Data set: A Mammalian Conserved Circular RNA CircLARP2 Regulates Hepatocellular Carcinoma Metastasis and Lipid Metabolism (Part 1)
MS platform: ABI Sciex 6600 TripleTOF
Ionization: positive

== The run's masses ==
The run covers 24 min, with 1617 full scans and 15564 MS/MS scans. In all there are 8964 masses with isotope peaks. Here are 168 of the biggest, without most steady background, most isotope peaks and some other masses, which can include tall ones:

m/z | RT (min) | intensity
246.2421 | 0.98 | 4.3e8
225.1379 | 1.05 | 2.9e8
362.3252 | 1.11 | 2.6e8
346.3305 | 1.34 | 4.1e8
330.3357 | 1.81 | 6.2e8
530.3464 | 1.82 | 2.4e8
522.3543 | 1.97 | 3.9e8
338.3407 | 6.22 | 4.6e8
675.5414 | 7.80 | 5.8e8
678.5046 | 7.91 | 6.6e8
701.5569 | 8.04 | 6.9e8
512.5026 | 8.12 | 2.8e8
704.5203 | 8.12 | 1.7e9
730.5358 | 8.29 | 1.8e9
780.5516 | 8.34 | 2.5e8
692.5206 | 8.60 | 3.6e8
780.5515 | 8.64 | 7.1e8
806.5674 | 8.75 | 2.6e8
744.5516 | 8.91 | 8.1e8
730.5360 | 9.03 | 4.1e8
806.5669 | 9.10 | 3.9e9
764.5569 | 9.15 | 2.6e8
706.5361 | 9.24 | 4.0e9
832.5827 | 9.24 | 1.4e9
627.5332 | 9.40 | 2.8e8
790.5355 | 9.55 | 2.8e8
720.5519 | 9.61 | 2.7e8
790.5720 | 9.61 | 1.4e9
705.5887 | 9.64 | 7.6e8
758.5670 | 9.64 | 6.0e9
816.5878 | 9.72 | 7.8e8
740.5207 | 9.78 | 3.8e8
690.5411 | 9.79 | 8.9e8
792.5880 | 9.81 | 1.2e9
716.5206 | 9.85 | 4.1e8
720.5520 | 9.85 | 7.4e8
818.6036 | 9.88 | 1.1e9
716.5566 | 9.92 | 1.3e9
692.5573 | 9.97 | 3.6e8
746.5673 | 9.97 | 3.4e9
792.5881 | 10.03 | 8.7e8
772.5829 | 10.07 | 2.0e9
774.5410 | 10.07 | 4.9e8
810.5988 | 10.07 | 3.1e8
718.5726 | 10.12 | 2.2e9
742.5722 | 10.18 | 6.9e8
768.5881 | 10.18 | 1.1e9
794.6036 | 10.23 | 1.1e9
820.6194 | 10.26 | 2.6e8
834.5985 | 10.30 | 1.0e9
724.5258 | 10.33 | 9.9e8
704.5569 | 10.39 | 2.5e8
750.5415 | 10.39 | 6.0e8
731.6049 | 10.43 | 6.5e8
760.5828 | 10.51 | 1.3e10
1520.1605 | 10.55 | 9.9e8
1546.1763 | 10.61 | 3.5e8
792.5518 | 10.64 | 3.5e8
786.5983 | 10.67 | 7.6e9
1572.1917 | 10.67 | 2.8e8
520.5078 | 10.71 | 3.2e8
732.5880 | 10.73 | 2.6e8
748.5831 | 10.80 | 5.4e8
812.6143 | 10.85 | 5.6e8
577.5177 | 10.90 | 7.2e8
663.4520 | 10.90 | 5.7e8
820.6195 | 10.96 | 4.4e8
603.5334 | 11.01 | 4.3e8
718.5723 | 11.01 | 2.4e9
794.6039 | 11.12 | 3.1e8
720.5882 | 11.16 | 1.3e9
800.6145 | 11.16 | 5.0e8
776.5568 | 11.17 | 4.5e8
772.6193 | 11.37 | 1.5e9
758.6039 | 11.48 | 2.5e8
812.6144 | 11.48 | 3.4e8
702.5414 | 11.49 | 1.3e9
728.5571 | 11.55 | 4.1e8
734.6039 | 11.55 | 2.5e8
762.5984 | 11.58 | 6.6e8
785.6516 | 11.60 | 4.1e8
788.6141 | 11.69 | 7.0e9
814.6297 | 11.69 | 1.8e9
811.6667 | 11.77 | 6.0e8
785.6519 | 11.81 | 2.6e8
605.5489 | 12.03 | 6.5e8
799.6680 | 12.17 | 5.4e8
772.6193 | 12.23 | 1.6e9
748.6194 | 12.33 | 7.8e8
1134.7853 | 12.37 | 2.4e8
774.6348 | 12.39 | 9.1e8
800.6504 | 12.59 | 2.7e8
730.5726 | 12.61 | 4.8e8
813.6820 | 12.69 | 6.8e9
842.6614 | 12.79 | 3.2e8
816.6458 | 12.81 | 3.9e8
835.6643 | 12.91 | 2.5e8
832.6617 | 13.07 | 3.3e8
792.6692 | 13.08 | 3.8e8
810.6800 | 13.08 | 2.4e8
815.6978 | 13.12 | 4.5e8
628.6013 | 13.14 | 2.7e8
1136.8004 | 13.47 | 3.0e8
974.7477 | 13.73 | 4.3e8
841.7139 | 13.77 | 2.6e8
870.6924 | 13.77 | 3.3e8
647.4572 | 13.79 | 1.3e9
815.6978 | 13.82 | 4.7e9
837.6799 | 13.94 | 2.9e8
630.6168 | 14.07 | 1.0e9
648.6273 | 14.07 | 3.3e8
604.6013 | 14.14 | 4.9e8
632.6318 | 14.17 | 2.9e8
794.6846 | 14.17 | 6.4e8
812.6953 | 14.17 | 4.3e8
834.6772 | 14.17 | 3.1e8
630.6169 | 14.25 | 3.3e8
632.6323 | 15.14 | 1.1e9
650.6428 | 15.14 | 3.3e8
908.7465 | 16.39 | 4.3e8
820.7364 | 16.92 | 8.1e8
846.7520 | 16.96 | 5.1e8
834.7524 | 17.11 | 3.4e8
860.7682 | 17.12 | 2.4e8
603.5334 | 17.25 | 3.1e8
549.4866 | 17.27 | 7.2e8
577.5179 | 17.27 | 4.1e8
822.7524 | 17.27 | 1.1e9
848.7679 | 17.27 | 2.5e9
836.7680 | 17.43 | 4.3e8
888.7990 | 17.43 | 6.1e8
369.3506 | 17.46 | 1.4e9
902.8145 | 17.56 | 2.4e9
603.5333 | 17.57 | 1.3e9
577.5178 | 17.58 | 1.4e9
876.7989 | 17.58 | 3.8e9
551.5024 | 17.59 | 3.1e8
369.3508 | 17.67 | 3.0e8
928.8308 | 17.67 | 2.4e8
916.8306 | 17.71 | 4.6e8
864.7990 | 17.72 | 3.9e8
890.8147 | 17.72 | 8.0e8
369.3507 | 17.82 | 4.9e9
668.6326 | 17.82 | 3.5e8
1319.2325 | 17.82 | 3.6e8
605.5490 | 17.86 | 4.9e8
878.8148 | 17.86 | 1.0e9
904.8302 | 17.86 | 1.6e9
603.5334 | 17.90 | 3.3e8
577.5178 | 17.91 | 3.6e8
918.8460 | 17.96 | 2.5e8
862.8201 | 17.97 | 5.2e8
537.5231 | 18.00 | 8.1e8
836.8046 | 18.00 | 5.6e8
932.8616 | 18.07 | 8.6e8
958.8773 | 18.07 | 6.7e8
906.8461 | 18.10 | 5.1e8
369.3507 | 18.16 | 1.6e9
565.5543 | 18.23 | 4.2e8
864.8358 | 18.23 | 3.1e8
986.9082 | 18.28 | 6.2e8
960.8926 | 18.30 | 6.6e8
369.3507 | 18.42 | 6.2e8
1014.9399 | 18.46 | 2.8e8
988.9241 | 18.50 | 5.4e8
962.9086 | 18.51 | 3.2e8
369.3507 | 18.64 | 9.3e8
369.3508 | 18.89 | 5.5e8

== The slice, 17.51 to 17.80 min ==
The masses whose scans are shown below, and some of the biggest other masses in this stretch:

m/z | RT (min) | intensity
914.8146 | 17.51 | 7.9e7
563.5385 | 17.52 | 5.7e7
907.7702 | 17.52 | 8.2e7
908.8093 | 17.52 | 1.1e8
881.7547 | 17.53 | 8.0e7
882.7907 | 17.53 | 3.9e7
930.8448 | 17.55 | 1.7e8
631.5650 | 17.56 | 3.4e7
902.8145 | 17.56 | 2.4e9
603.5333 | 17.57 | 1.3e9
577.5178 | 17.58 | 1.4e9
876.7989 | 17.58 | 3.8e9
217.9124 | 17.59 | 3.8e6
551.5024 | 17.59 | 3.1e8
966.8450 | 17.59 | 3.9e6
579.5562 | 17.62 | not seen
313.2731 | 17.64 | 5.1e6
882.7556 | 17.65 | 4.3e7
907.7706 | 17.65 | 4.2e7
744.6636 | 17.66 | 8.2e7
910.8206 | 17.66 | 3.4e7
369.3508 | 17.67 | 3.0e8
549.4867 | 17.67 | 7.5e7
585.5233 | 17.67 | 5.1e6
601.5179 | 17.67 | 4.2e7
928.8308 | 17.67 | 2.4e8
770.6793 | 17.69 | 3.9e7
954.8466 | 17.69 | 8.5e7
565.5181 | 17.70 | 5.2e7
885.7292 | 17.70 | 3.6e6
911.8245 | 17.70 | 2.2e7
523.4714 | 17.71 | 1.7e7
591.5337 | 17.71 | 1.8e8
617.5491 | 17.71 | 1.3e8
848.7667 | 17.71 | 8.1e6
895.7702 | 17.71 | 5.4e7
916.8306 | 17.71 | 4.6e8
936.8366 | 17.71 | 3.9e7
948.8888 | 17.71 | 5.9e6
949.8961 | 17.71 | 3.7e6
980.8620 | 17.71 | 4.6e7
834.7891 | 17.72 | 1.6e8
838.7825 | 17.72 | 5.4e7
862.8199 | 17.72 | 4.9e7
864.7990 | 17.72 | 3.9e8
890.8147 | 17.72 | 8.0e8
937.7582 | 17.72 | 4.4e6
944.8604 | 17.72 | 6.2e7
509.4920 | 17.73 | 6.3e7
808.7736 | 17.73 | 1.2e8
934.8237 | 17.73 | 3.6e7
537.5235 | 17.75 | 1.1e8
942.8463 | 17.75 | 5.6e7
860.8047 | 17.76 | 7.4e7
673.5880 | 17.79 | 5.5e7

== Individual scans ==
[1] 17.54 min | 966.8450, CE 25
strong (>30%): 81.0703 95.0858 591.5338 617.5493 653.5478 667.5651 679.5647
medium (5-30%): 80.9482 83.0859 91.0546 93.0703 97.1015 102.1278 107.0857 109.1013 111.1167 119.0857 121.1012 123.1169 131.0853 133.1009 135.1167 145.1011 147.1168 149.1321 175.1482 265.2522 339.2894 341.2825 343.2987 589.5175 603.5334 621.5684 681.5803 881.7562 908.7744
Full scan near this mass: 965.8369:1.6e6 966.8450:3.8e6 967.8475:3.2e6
C62H112NO6+; most likely C62H108O6 as [M+NH4]+. No structure assigned.
Peak formulas, by exact mass: 81.0703 C6H9+; 83.0859 C6H11+; 91.0546 C7H7+; 93.0703 C7H9+; 95.0858 C7H11+; 97.1015 C7H13+; 107.0857 C8H11+; 109.1013 C8H13+; 111.1167 C8H15+; 119.0857 C9H11+; 121.1012 C9H13+; 123.1169 C9H15+; 131.0853 C10H11+; 133.1009 C10H13+; 135.1167 C10H15+; 145.1011 C11H13+; 147.1168 C11H15+; 149.1321 C11H17+; 175.1482 C13H19+; 265.2522 C18H33O+; 339.2894 C21H39O3+; 591.5338 C38H71O4+; 603.5334 C39H71O4+; 617.5493 C40H73O4+; 667.5651 C44H75O4+; 679.5647 C45H75O4+; 681.5803 C45H77O4+

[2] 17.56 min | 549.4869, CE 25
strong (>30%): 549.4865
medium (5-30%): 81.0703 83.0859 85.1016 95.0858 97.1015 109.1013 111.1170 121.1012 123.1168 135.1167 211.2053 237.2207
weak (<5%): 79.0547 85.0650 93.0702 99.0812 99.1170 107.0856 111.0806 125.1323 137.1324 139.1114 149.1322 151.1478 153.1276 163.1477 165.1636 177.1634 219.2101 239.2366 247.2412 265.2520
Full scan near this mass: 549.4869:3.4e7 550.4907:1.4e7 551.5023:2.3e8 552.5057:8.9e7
The ion is C35H65O4+. Likely class: Glycerolipids.
Peak formulas, by exact mass: 79.0547 C6H7+; 81.0703 C6H9+; 83.0859 C6H11+; 85.1016 C6H13+; 93.0702 C7H9+; 95.0858 C7H11+; 97.1015 C7H13+; 99.0812 C6H11O+; 99.1170 C7H15+; 107.0856 C8H11+; 109.1013 C8H13+; 111.0806 C7H11O+; 111.1170 C8H15+; 121.1012 C9H13+; 123.1168 C9H15+; 125.1323 C9H17+; 135.1167 C10H15+; 137.1324 C10H17+; 139.1114 C9H15O+; 149.1322 C11H17+; 151.1478 C11H19+; 153.1276 C10H17O+; 163.1477 C12H19+; 165.1636 C12H21+; 211.2053 C14H27O+; 219.2101 C16H27+; 237.2207 C16H29O+; 239.2366 C16H31O+; 265.2520 C18H33O+; 549.4865 C35H65O4+ (precursor)

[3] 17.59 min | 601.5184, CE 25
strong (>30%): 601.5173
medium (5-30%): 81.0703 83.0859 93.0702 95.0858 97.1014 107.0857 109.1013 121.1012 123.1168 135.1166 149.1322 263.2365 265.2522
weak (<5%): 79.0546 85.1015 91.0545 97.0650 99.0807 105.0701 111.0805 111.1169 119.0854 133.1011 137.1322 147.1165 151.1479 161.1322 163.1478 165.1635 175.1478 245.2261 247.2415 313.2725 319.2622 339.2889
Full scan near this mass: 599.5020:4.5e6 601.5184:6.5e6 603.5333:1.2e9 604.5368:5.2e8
The ion is C39H69O4+. Likely class: Glycerolipids.
Peak formulas, by exact mass: 79.0546 C6H7+; 81.0703 C6H9+; 83.0859 C6H11+; 85.1015 C6H13+; 91.0545 C7H7+; 93.0702 C7H9+; 95.0858 C7H11+; 97.0650 C6H9O+; 97.1014 C7H13+; 99.0807 C6H11O+; 105.0701 C8H9+; 107.0857 C8H11+; 109.1013 C8H13+; 111.0805 C7H11O+; 111.1169 C8H15+; 119.0854 C9H11+; 121.1012 C9H13+; 123.1168 C9H15+; 133.1011 C10H13+; 135.1166 C10H15+; 137.1322 C10H17+; 147.1165 C11H15+; 149.1322 C11H17+; 151.1479 C11H19+; 161.1322 C12H17+; 163.1478 C12H19+; 165.1635 C12H21+; 175.1478 C13H19+; 245.2261 C18H29+; 247.2415 C18H31+; 263.2365 C18H31O+; 265.2522 C18H33O+; 339.2889 C21H39O3+; 601.5173 C39H69O4+ (precursor)

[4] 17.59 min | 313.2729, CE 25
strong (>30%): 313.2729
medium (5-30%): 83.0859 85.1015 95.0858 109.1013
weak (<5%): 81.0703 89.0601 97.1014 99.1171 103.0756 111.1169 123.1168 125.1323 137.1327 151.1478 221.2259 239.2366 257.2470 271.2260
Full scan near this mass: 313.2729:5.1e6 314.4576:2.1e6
The ion is C19H37O3+. Possibly formed in the source.
Peak formulas, by exact mass: 81.0703 C6H9+; 83.0859 C6H11+; 85.1015 C6H13+; 95.0858 C7H11+; 97.1014 C7H13+; 99.1171 C7H15+; 103.0756 C5H11O2+; 109.1013 C8H13+; 111.1169 C8H15+; 123.1168 C9H15+; 125.1323 C9H17+; 137.1327 C10H17+; 151.1478 C11H19+; 221.2259 C16H29+ (C3H8O3 lost); 239.2366 C16H31O+ (C3H6O2 lost); 257.2470 C16H33O2+ (C3H4O lost); 271.2260 C16H31O3+ (C3H6 lost); 313.2729 C19H37O3+ (precursor)

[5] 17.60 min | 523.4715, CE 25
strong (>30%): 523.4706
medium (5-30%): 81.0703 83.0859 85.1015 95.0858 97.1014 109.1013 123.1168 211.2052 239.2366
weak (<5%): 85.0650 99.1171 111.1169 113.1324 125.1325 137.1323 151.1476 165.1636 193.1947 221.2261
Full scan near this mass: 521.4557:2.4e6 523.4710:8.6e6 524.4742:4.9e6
Best ion formula, uncertain: C33H63O4+.
Peak formulas, by exact mass: 81.0703 C6H9+; 83.0859 C6H11+; 85.1015 C6H13+; 95.0858 C7H11+; 97.1014 C7H13+; 99.1171 C7H15+; 109.1013 C8H13+; 111.1169 C8H15+; 123.1168 C9H15+; 125.1325 C9H17+; 137.1323 C10H17+; 151.1476 C11H19+; 193.1947 C14H25+; 211.2052 C14H27O+; 221.2261 C16H29+; 239.2366 C16H31O+; 523.4706 C33H63O4+ (precursor)

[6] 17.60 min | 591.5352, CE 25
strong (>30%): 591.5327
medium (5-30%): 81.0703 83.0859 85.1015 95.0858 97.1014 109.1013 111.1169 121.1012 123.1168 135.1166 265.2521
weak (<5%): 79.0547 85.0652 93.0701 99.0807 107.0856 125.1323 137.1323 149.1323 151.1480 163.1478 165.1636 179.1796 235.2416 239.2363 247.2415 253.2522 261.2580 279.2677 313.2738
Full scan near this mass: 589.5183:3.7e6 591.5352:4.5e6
The ion is C38H71O4+. Likely class: Glycerolipids.
Peak formulas, by exact mass: 79.0547 C6H7+; 81.0703 C6H9+; 83.0859 C6H11+; 85.0652 C5H9O+; 85.1015 C6H13+; 93.0701 C7H9+; 95.0858 C7H11+; 97.1014 C7H13+; 107.0856 C8H11+; 109.1013 C8H13+; 111.1169 C8H15+; 121.1012 C9H13+; 123.1168 C9H15+; 125.1323 C9H17+; 135.1166 C10H15+; 137.1323 C10H17+; 149.1323 C11H17+; 151.1480 C11H19+; 163.1478 C12H19+; 165.1636 C12H21+; 235.2416 C17H31+; 239.2363 C16H31O+; 247.2415 C18H31+; 253.2522 C17H33O+; 265.2521 C18H33O+; 279.2677 C19H35O+; 313.2738 C19H37O3+; 591.5327 C38H71O4+ (precursor)

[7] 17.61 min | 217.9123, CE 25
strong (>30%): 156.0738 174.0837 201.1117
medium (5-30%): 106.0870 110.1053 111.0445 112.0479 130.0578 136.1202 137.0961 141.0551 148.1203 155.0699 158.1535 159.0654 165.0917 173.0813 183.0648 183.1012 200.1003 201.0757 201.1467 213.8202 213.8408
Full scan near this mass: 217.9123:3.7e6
No annotation.

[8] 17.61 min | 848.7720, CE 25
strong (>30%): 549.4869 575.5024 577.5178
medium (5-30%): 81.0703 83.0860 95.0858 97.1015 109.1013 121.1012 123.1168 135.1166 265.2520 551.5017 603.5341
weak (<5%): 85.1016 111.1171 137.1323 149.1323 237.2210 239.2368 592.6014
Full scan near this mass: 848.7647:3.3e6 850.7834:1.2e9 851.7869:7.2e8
Lipid: TG 50:2 (C53H98O6, [M+NH4]+). Only the total of carbons and double bonds is known.
Peak formulas, by exact mass: 81.0703 C6H9+; 83.0860 C6H11+; 85.1016 C6H13+; 95.0858 C7H11+; 97.1015 C7H13+; 109.1013 C8H13+; 111.1171 C8H15+; 121.1012 C9H13+; 123.1168 C9H15+; 135.1166 C10H15+; 237.2210 C16H29O+; 239.2368 C16H31O+; 265.2520 C18H33O+; 549.4869 C35H65O4+; 575.5024 C37H67O4+; 577.5178 C37H69O4+; 603.5341 C39H71O4+

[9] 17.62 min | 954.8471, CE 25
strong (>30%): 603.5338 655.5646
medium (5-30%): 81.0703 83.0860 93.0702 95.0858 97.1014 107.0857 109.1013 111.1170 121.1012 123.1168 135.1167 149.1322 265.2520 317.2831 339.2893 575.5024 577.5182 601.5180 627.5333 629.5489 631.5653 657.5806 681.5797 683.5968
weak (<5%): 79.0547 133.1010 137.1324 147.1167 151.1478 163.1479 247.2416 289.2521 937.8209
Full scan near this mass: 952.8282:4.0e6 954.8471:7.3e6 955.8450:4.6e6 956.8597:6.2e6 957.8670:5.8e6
Level 3: TG 58:5 | C61H108O6 | [M+NH4]+.
Peak formulas, by exact mass: 81.0703 C6H9+; 83.0860 C6H11+; 93.0702 C7H9+; 95.0858 C7H11+; 97.1014 C7H13+; 107.0857 C8H11+; 109.1013 C8H13+; 111.1170 C8H15+; 121.1012 C9H13+; 123.1168 C9H15+; 135.1167 C10H15+; 137.1324 C10H17+; 149.1322 C11H17+; 163.1479 C12H19+; 247.2416 C18H31+; 265.2520 C18H33O+; 317.2831 C22H37O+; 339.2893 C21H39O3+; 575.5024 C37H67O4+; 577.5182 C37H69O4+; 601.5180 C39H69O4+; 603.5338 C39H71O4+; 627.5333 C41H71O4+; 629.5489 C41H73O4+; 631.5653 C41H75O4+; 655.5646 C43H75O4+; 657.5806 C43H77O4+; 683.5968 C45H79O4+

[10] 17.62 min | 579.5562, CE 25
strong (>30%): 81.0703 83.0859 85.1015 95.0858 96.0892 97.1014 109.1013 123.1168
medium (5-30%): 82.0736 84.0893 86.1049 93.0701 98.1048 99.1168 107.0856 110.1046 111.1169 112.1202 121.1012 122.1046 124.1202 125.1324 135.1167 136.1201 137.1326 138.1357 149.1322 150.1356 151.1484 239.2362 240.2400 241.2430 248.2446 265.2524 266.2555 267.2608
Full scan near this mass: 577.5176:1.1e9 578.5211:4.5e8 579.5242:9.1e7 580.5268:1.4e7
Small ions: 151.1484 C11H19+, 149.1322 C11H17+, 137.1326 C10H17+, 135.1167 C10H15+, 125.1324 C9H17+, 123.1168 C9H15+, 121.1012 C9H13+, 111.1169 C8H15+, 109.1013 C8H13+, 107.0856 C8H11+, 99.1168 C7H15+, 97.1014 C7H13+, 95.0858 C7H11+, 93.0701 C7H9+, 85.1015 C6H13+, 83.0859 C6H11+, 81.0703 C6H9+. Ranked ion formulas (unconfirmed): C35H71N4O2+ 0.12.

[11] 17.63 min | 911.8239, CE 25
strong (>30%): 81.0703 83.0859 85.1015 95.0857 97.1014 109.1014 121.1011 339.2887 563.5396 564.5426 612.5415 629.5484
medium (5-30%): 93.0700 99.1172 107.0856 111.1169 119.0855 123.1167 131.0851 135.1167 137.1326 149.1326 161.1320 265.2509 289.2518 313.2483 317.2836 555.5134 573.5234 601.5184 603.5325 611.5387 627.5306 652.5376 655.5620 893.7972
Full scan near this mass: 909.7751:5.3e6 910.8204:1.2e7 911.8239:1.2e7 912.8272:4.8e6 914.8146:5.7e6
The ion is C59H108NO5+. Likely class: Glycerolipids. What was isolated is the M+1 isotope of that ion.

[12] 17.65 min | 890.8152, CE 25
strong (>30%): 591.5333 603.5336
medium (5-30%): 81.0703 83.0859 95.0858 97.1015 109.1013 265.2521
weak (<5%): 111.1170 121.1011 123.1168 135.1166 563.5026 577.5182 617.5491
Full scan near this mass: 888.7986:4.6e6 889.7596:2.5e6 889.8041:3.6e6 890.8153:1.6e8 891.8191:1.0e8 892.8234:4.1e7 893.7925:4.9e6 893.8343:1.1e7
Level 3: TG 53:2 | C56H104O6 | [M+NH4]+.
Peak formulas, by exact mass: 81.0703 C6H9+; 83.0859 C6H11+; 95.0858 C7H11+; 97.1015 C7H13+; 109.1013 C8H13+; 135.1166 C10H15+; 265.2521 C18H33O+; 577.5182 C37H69O4+; 591.5333 C38H71O4+; 603.5336 C39H71O4+; 617.5491 C40H73O4+

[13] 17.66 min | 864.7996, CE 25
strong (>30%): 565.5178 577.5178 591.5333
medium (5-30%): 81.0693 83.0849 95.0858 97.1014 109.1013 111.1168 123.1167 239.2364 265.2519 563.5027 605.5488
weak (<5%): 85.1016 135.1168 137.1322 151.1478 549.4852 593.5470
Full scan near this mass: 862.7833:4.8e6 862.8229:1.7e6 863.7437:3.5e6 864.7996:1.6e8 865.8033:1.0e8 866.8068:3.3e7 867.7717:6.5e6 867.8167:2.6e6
[M+NH4]+ of TG 51:1, C54H102O6 (rule-based lipid annotation). Sum composition; the individual chains are not resolved.
Peak formulas, by exact mass: 81.0693 C6H9+; 83.0849 C6H11+; 85.1016 C6H13+; 95.0858 C7H11+; 97.1014 C7H13+; 109.1013 C8H13+; 111.1168 C8H15+; 123.1167 C9H15+; 137.1322 C10H17+; 239.2364 C16H31O+; 265.2519 C18H33O+; 563.5027 C36H67O4+; 565.5178 C36H69O4+; 577.5178 C37H69O4+; 591.5333 C38H71O4+

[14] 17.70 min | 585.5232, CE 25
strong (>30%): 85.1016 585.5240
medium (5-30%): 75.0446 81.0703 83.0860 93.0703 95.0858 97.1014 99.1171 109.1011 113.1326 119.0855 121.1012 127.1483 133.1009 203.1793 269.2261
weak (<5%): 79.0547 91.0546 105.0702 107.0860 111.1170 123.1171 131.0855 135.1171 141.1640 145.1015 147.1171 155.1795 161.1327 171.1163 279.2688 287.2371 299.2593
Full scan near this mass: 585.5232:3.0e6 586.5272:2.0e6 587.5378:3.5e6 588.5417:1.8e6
Best ion formula, uncertain: C39H69O3+.
Peak formulas, by exact mass: 75.0446 C3H7O2+; 81.0703 C6H9+; 83.0860 C6H11+; 85.1016 C6H13+; 91.0546 C7H7+; 93.0703 C7H9+; 95.0858 C7H11+; 97.1014 C7H13+; 99.1171 C7H15+; 107.0860 C8H11+; 109.1011 C8H13+; 113.1326 C8H17+; 119.0855 C9H11+; 121.1012 C9H13+; 127.1483 C9H19+; 133.1009 C10H13+; 135.1171 C10H15+; 155.1795 C11H23+; 203.1793 C15H23+; 269.2261 C20H29+; 279.2688 C19H35O+; 287.2371 C20H31O+; 585.5240 C39H69O3+ (precursor)

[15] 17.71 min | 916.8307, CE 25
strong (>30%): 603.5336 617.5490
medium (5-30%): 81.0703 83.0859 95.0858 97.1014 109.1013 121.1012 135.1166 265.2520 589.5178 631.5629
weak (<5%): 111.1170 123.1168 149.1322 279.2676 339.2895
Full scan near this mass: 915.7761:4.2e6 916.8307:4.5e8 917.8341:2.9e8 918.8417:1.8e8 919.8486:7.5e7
Lipid: TG 55:3 (C58H106O6, [M+NH4]+).
Peak formulas, by exact mass: 81.0703 C6H9+; 83.0859 C6H11+; 95.0858 C7H11+; 97.1014 C7H13+; 109.1013 C8H13+; 111.1170 C8H15+; 121.1012 C9H13+; 135.1166 C10H15+; 265.2520 C18H33O+; 589.5178 C38H69O4+; 603.5336 C39H71O4+; 617.5490 C40H73O4+

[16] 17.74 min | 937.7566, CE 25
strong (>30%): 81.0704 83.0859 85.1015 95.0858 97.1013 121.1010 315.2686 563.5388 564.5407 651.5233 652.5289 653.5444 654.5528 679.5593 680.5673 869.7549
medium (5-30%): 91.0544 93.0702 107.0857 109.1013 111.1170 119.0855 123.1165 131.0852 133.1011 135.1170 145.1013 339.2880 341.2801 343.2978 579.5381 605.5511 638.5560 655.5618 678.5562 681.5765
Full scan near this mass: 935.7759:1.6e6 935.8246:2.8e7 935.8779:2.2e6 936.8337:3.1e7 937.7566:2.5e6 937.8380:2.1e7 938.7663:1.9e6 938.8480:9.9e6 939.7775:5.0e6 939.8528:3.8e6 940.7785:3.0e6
Elutes with scan 15, and the two masses fit one molecule, C58H106O6, as [M+NH4]+ there and [M+K]+ here. Without that clue: Small ions: 145.1013 C11H13+, 135.1170 C10H15+, 133.1011 C10H13+, 131.0852 C10H11+, 123.1165 C9H15+, 121.1010 C9H13+, 119.0855 C9H11+, 111.1170 C8H15+, 109.1013 C8H13+, 107.0857 C8H11+, 97.1013 C7H13+, 95.0858 C7H11+, 93.0702 C7H9+, 91.0544 C7H7+, 85.1015 C6H13+, 83.0859 C6H11+, 81.0704 C6H9+. Often a marker: 91.0544 (benzyl or tropylium); isomers are possible. The spectrum may be mixed.

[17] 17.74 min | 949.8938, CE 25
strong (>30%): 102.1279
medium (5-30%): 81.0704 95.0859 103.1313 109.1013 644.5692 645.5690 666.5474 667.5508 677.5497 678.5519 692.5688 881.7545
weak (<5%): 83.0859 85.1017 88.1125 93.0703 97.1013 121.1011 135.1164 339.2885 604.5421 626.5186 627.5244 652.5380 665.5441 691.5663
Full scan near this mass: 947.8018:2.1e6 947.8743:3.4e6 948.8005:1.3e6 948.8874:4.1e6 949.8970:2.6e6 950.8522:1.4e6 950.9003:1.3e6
Small ions: 109.1013 C8H13+, 102.1279 C6H16N+, 95.0859 C7H11+, 81.0704 C6H9+.

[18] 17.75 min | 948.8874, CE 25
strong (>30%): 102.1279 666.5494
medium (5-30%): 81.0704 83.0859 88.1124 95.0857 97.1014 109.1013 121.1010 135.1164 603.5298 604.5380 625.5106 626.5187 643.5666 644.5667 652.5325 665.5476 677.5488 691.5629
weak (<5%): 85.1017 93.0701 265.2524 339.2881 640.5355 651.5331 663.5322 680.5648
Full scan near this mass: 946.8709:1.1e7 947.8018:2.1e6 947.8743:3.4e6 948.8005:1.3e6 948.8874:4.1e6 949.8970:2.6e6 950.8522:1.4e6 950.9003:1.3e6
Best ion formula, uncertain: C60H116NO6+. What was isolated is the M+2 isotope of that ion.

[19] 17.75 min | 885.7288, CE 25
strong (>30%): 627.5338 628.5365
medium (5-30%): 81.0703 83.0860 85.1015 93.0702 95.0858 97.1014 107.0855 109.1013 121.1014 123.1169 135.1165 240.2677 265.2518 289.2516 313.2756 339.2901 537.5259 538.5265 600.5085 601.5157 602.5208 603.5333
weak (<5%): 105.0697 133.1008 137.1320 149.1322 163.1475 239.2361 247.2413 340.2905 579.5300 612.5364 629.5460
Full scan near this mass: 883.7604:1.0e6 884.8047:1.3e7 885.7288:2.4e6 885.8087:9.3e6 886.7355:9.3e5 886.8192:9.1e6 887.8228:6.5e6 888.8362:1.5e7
Comes out with scan 13, and the two masses fit one molecule, C54H102O6, as [M+NH4]+ there and [M+K]+ here. That would make the ion C54H102KO6+.

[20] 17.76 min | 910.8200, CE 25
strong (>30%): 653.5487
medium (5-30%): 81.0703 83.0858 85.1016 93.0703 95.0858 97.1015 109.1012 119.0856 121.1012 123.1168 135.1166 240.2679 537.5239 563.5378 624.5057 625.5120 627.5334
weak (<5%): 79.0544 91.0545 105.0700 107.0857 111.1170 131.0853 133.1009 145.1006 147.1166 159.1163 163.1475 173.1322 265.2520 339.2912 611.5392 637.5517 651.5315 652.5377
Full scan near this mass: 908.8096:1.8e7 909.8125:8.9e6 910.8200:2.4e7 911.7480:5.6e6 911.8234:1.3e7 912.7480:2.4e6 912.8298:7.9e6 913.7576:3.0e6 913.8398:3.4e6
The ion is C59H108NO5+.

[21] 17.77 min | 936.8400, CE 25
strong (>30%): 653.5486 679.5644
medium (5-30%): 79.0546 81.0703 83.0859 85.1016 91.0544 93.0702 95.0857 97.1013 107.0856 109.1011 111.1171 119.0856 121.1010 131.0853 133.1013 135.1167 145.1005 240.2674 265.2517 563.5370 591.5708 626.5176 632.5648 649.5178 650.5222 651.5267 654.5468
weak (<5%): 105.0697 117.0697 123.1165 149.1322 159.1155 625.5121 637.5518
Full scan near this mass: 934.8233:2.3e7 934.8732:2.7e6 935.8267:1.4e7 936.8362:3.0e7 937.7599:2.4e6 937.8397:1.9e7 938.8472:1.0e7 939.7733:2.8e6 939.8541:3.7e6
Best ion formula, uncertain: C61H110NO5+.
Peak formulas, by exact mass: 79.0546 C6H7+; 81.0703 C6H9+; 83.0859 C6H11+; 85.1016 C6H13+; 91.0544 C7H7+; 93.0702 C7H9+; 95.0857 C7H11+; 97.1013 C7H13+; 105.0697 C8H9+; 107.0856 C8H11+; 109.1011 C8H13+; 111.1171 C8H15+; 117.0697 C9H9+; 119.0856 C9H11+; 121.1010 C9H13+; 123.1165 C9H15+; 131.0853 C10H11+; 133.1013 C10H13+; 135.1167 C10H15+; 145.1005 C11H13+; 149.1322 C11H17+; 591.5708 C39H75O3+; 654.5468 C42H72NO4+; 679.5644 C45H75O4+

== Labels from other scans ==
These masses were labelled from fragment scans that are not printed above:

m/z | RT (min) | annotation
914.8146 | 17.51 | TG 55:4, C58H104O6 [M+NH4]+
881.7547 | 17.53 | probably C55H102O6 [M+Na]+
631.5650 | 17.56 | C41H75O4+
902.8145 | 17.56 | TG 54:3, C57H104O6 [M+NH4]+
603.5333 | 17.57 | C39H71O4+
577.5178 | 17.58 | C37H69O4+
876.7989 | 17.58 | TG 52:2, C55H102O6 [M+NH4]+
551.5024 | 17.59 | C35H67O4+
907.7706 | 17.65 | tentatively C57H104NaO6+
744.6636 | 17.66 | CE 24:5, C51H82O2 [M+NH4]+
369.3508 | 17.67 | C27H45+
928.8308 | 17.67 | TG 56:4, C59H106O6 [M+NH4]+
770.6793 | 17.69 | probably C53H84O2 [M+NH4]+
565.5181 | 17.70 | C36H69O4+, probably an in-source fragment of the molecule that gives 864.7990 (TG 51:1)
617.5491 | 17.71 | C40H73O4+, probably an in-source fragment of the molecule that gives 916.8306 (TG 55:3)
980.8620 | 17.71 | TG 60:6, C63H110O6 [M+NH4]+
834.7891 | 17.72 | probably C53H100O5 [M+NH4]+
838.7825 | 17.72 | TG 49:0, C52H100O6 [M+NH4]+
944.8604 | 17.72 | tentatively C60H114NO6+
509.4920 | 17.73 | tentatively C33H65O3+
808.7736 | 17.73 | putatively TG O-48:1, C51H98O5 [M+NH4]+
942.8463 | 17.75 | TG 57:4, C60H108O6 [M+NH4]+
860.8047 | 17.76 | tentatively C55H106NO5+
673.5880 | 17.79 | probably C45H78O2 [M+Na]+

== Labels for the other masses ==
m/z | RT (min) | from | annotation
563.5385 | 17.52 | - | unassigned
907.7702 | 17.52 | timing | probably [M+Na]+ of the molecule that gives 902.8145 (TG 54:3)
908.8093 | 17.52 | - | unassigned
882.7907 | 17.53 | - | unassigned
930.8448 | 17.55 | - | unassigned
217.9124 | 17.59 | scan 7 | unassigned
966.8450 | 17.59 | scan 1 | probably C62H108O6 [M+NH4]+
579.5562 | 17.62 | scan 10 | unassigned
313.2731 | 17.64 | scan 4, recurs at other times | C19H37O3+ (perhaps background, or a peak's tail)
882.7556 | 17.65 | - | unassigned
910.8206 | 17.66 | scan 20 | probably C59H108NO5+
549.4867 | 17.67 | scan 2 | C35H65O4+
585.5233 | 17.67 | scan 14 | tentatively C39H69O3+
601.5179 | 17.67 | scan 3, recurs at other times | C39H69O4+ (perhaps background, or a peak's tail)
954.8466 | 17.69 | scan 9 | TG 58:5, C61H108O6 [M+NH4]+
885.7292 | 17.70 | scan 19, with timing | probably [M+K]+ of the molecule that gives 864.7990 (TG 51:1)
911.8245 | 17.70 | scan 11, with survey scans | probably an isotope peak of 910.8206
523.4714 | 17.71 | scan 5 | tentatively C33H63O4+
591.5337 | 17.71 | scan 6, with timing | C38H71O4+, probably an in-source fragment of the molecule that gives 890.8147 (TG 53:2)
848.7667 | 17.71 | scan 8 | TG 50:2, C53H98O6 [M+NH4]+
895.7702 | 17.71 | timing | probably [M+Na]+ of the molecule that gives 890.8147 (TG 53:2)
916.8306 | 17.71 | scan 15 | TG 55:3, C58H106O6 [M+NH4]+
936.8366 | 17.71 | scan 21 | tentatively C61H110NO5+
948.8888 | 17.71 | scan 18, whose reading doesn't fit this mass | unassigned
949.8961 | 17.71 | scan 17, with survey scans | probably an isotope peak of 948.8888
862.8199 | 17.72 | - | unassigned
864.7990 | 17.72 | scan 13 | TG 51:1, C54H102O6 [M+NH4]+
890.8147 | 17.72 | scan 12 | TG 53:2, C56H104O6 [M+NH4]+
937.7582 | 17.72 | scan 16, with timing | probably [M+K]+ of the molecule that gives 916.8306 (TG 55:3)
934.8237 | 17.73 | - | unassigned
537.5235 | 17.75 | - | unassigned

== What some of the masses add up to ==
- At 17.56 min, 2 masses probably come from one molecule, TG 54:3 (C57H104O6): 902.8145 [M+NH4]+ and 907.7702 [M+Na]+.
- At 17.71 min, 3 masses probably come from one molecule, TG 55:3 (C58H106O6): 916.8306 [M+NH4]+, 937.7582 [M+K]+ and 617.5491 fragment.
- At 17.72 min, 3 masses probably come from one molecule, TG 53:2 (C56H104O6): 890.8147 [M+NH4]+, 895.7702 [M+Na]+ and 591.5337 fragment.
- At 17.72 min, 3 masses probably come from one molecule, TG 51:1 (C54H102O6): 864.7990 [M+NH4]+, 885.7292 [M+K]+ and 565.5181 fragment.